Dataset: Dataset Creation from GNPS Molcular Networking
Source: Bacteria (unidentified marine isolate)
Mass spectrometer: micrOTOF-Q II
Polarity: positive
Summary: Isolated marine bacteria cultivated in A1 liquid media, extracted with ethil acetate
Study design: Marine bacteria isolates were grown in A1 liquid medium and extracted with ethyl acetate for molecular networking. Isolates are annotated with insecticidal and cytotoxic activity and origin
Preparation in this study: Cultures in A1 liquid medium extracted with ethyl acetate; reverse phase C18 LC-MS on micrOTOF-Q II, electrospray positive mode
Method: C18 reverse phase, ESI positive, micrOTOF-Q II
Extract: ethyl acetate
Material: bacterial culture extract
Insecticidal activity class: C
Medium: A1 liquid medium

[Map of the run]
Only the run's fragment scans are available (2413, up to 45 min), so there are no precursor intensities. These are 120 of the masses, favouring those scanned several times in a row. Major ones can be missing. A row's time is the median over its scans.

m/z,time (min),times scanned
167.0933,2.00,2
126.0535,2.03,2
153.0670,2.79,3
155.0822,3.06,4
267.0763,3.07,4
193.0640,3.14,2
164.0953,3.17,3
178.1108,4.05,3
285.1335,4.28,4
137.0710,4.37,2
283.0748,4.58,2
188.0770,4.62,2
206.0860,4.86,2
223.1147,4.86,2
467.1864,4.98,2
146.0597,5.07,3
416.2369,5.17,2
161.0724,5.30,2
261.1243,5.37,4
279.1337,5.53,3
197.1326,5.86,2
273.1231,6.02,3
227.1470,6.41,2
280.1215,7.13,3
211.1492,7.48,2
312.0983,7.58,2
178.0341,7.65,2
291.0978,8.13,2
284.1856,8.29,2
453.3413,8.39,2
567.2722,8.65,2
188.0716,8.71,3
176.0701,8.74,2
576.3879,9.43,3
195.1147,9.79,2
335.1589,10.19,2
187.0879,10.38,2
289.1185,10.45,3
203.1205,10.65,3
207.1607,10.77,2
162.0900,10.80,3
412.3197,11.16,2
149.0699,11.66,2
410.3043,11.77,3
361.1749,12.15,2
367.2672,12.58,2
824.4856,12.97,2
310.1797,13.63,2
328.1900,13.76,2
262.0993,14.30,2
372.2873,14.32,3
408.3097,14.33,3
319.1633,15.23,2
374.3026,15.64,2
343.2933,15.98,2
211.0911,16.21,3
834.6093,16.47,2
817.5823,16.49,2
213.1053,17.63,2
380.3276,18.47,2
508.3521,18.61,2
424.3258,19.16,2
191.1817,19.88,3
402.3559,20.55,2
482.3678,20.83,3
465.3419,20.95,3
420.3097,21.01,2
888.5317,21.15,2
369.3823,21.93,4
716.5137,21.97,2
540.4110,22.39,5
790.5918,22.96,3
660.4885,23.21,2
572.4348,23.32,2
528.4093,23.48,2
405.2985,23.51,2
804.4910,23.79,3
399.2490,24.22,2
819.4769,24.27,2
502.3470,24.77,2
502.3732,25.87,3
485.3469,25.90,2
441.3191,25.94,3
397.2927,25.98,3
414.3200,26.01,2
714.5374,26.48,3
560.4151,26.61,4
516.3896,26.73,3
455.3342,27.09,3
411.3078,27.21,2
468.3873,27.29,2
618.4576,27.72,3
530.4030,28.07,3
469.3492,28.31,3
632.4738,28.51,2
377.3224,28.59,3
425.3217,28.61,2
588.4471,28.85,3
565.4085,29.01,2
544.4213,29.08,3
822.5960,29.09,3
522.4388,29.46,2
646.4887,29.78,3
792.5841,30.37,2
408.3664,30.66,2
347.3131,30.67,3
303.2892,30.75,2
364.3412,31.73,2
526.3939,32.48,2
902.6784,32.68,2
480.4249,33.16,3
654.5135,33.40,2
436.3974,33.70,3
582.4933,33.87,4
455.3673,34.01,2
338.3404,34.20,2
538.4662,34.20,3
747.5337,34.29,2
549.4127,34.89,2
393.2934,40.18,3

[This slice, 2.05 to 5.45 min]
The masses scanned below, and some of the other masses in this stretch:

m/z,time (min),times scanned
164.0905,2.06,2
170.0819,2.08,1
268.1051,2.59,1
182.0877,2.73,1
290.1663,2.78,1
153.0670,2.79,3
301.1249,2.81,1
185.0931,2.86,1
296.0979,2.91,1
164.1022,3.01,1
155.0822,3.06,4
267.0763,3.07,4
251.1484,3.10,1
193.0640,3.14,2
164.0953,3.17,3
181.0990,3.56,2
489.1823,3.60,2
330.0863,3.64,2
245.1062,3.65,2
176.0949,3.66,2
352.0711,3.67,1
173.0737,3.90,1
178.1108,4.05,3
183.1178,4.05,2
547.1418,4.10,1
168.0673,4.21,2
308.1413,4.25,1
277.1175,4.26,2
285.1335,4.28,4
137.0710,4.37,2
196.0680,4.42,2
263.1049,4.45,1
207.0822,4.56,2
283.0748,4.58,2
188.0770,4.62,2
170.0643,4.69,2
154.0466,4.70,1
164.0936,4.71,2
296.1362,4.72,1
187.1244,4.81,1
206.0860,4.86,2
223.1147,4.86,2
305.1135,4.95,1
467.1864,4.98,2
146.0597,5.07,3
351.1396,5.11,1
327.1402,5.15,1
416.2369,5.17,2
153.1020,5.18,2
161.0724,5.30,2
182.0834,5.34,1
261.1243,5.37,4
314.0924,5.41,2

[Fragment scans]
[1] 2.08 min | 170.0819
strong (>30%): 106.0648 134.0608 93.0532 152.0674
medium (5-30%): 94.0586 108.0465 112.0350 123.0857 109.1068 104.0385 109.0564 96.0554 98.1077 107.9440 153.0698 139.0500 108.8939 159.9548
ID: Ion C8H12NO3+, likely [M+H]+ of C8H11NO3; structure open. Confidence 0.93.
Annotated peaks: 93.0532: C3H9O3+ (C5H3N lost); 106.0648: C7H8N+ (CH2O2 + H2O lost); 134.0608: C8H8NO+ (2 H2O lost)
Candidates for C8H11NO3 [M+H]+, with the chance of each: pyridoxine, Cc1ncc(CO)c(CO)c1O (0.34); MR93B, CC(O)C(=Cc1cocn1)CO (0.05); other (0.61)

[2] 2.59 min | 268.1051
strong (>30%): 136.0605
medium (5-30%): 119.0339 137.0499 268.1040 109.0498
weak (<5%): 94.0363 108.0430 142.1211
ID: Putatively Adenosine (C10H13N5O4, [M+H]+): Nc1ncnc2c1ncn2C1OC(CO)C(O)C1O.
Annotated peaks: 136.0605: C5H6N5+ protonated adenine; 268.1040: precursor

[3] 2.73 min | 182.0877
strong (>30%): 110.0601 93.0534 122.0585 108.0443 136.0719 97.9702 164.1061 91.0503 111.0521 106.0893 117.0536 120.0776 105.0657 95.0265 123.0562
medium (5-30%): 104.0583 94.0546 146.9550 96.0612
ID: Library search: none. No formula scored well.

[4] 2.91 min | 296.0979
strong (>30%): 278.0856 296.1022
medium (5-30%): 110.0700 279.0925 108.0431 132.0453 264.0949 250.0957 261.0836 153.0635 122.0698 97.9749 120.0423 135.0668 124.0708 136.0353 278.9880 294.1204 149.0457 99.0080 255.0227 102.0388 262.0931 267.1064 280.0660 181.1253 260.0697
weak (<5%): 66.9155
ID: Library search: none. No formula scored well. Neutral losses: H2O to 278.0856. Small ions: 99.0080 C4H3O3+.

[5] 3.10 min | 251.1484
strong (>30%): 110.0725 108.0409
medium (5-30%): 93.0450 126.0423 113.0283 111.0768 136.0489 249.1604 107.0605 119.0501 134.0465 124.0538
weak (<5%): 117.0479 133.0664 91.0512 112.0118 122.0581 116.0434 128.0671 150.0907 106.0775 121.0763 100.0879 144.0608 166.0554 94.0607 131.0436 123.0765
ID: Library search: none. Formula candidates: C11H23O6+ 0.13.

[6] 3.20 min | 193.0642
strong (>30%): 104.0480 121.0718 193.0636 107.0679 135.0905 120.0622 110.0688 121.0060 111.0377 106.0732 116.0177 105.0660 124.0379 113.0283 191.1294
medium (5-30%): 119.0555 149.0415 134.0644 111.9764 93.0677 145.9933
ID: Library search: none. Formula candidates: C6H13N2O3S+ 0.16. Small ions: 107.0679 C4H11O3+.

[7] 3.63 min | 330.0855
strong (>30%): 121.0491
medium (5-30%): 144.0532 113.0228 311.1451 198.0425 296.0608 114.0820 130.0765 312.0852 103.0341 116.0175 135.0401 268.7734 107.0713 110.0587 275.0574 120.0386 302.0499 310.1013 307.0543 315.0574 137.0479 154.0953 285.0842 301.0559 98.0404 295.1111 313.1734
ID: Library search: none. No formula scored well. Neutral losses: C2H4 to 302.0499, C5H8O4 to 198.0425.

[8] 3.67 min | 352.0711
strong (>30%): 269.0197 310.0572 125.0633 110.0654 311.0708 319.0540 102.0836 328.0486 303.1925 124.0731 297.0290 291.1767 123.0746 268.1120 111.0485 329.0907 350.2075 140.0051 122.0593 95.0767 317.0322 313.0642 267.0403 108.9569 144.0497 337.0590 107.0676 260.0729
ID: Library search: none. No formula scored well. Neutral losses: H2O + NH3 to 317.0322, C2H2O to 310.0572.

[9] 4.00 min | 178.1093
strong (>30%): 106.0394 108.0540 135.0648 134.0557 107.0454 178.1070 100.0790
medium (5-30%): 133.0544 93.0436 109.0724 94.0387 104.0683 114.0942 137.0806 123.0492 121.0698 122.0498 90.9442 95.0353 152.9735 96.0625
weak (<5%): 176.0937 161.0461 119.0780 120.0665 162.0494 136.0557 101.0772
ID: Ion C8H12N5+, likely [M+H]+ of C8H11N5; structure open. Confidence 0.83.
Annotated peaks: 93.0436: C5H5N2+ (C3H7N3 lost); 94.0387: C4H4N3+ (C4H8N2 lost); 106.0394: C5H4N3+ (C3H8N2 lost); 108.0540: C5H6N3+ (C3H6N2 lost); 135.0648: C6H7N4+ (C2H5N lost); 137.0806: C6H9N4+ (C2H3N lost); 178.1070: precursor
Candidates for C8H11N5 [M+H]+, with the chance of each: CN(C)c1ncc2c(ncn2C)n1 (in silico) (0.08); N,3,9-trimethylpurin-6-imine, CN=c1ncn(C)c2c1ncn2C (in silico) (0.04); other (0.88)

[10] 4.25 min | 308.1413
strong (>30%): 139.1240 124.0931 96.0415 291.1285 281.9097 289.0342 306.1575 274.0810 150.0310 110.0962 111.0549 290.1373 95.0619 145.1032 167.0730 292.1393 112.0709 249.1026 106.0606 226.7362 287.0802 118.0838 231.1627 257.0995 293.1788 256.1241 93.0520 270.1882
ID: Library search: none. No formula scored well. Small ions: 139.1240 C8H15N2+, 118.0838 C5H12NO2+.

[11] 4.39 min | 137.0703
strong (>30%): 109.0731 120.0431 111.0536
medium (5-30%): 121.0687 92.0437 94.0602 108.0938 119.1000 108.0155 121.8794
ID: Ion formula probably C7H9N2O+.

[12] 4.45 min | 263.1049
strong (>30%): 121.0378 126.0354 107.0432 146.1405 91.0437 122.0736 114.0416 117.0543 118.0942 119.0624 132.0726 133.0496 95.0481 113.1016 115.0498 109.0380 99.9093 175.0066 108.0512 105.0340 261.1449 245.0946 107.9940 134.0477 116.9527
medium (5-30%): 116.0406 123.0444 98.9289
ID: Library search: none. Formula candidates: C10H19N2O4S+ 0.32. Neutral losses: H2O to 245.0946. Small ions: 146.1405 C5H16N5+.

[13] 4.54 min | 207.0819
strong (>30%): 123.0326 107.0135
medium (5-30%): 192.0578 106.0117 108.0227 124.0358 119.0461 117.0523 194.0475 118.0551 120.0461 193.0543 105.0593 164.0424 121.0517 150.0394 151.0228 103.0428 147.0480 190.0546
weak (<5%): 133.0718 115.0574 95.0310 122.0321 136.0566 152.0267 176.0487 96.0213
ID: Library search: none. Formula candidates: C7H15N2O3S+ 0.30. Small ions: 117.0523 C5H9O3+.

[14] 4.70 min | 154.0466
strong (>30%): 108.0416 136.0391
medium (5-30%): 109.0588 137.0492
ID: Ion formula probably C5H9NNaO3+.

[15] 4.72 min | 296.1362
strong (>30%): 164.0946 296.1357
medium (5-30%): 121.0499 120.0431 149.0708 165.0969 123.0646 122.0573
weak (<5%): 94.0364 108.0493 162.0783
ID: [M+H]+ of N6,N6-Dimethyladenosine (C12H17N5O4); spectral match. CN(C)c1ncnc2c1ncn2C1OC(CO)C(O)C1O.
Annotated peaks: 120.0431: C7H6NO+ (C5H12N4O3 lost); 149.0708: C8H9N2O+ (C4H9N3O3 lost); 296.1357: precursor

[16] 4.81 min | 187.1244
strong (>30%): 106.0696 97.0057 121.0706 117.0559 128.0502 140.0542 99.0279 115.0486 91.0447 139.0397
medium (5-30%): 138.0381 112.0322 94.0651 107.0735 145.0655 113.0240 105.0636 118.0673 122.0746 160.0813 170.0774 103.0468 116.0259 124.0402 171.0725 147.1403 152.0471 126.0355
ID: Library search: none. No formula scored well. Neutral losses: C3H9N to 128.0502.

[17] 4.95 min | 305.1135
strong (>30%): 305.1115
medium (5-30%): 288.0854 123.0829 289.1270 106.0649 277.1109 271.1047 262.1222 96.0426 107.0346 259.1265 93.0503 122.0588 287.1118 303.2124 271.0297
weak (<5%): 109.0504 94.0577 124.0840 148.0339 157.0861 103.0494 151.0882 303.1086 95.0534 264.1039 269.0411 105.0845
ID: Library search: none. No formula scored well. Neutral losses: NH3 to 288.0854.

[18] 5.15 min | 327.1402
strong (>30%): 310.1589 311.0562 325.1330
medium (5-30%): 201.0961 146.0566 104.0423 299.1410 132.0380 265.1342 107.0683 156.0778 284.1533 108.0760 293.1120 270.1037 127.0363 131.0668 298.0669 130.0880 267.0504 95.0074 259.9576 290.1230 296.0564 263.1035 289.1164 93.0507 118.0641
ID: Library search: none. No formula scored well. Neutral losses: CO to 299.1410. Small ions: 107.0683 C4H11O3+.

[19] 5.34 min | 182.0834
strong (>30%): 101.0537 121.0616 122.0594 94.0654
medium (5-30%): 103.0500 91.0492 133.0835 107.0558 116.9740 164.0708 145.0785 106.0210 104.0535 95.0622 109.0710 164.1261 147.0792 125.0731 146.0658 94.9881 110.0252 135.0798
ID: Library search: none. No formula scored well. Neutral losses: H2O to 164.0708. Small ions: 94.0654 C6H8N+.

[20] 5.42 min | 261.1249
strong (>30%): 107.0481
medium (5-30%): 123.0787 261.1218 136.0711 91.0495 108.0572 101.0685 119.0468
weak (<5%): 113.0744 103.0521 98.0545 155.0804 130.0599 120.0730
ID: cyclo(tyrosyl-prolyl), O=C1NC(Cc2ccc(O)cc2)C(=O)N2CCCC12 or a close isomer (C14H16N2O3, [M+H]+). Confidence 0.96.
Annotated peaks: 91.0495: C2H7N2O2+ (C12H10O lost); 103.0521: C8H7+ (C6H10N2O3 lost); 107.0481: C7H7O+ (C7H10N2O2 lost); 119.0468: C8H7O+ (C6H10N2O2 lost); 123.0787: C8H11O+ (C6H6N2O2 lost); 261.1218: precursor

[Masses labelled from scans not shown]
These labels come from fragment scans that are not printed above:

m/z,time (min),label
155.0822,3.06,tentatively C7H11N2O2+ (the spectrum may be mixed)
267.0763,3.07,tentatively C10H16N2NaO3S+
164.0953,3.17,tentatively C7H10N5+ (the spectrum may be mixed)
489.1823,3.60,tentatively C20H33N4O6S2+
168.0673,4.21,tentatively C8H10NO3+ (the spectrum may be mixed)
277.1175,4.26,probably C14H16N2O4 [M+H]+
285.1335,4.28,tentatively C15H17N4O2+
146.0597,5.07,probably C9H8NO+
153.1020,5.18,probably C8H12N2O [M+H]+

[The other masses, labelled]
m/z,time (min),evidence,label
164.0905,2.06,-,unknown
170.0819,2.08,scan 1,probably C8H11NO3 [M+H]+
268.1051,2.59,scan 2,"putatively Adenosine, C10H13N5O4 [M+H]+"
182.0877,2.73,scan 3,unknown
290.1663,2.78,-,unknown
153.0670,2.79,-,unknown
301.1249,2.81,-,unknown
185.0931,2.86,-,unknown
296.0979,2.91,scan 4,unknown
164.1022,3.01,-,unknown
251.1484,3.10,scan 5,unknown
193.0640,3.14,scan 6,unknown
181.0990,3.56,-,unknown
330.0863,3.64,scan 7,unknown
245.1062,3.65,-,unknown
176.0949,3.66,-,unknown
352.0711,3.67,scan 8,unknown
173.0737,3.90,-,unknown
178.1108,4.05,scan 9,probably C8H11N5 [M+H]+
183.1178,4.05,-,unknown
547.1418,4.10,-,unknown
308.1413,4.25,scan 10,unknown
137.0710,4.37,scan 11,tentatively C7H9N2O+
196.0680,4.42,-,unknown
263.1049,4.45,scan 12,unknown
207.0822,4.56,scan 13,unknown
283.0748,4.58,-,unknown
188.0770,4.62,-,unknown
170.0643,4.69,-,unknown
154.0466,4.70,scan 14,tentatively C5H9NNaO3+
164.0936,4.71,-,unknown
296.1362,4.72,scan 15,"putatively N6,N6-Dimethyladenosine, C12H17N5O4 [M+H]+"
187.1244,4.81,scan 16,unknown
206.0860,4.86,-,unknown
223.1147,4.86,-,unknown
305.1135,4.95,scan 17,unknown
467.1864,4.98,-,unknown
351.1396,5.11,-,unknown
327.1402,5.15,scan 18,unknown
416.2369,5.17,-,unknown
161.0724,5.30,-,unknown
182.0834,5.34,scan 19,unknown
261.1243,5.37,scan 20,"cyclo(tyrosyl-prolyl) or an isomer, C14H16N2O3 [M+H]+"
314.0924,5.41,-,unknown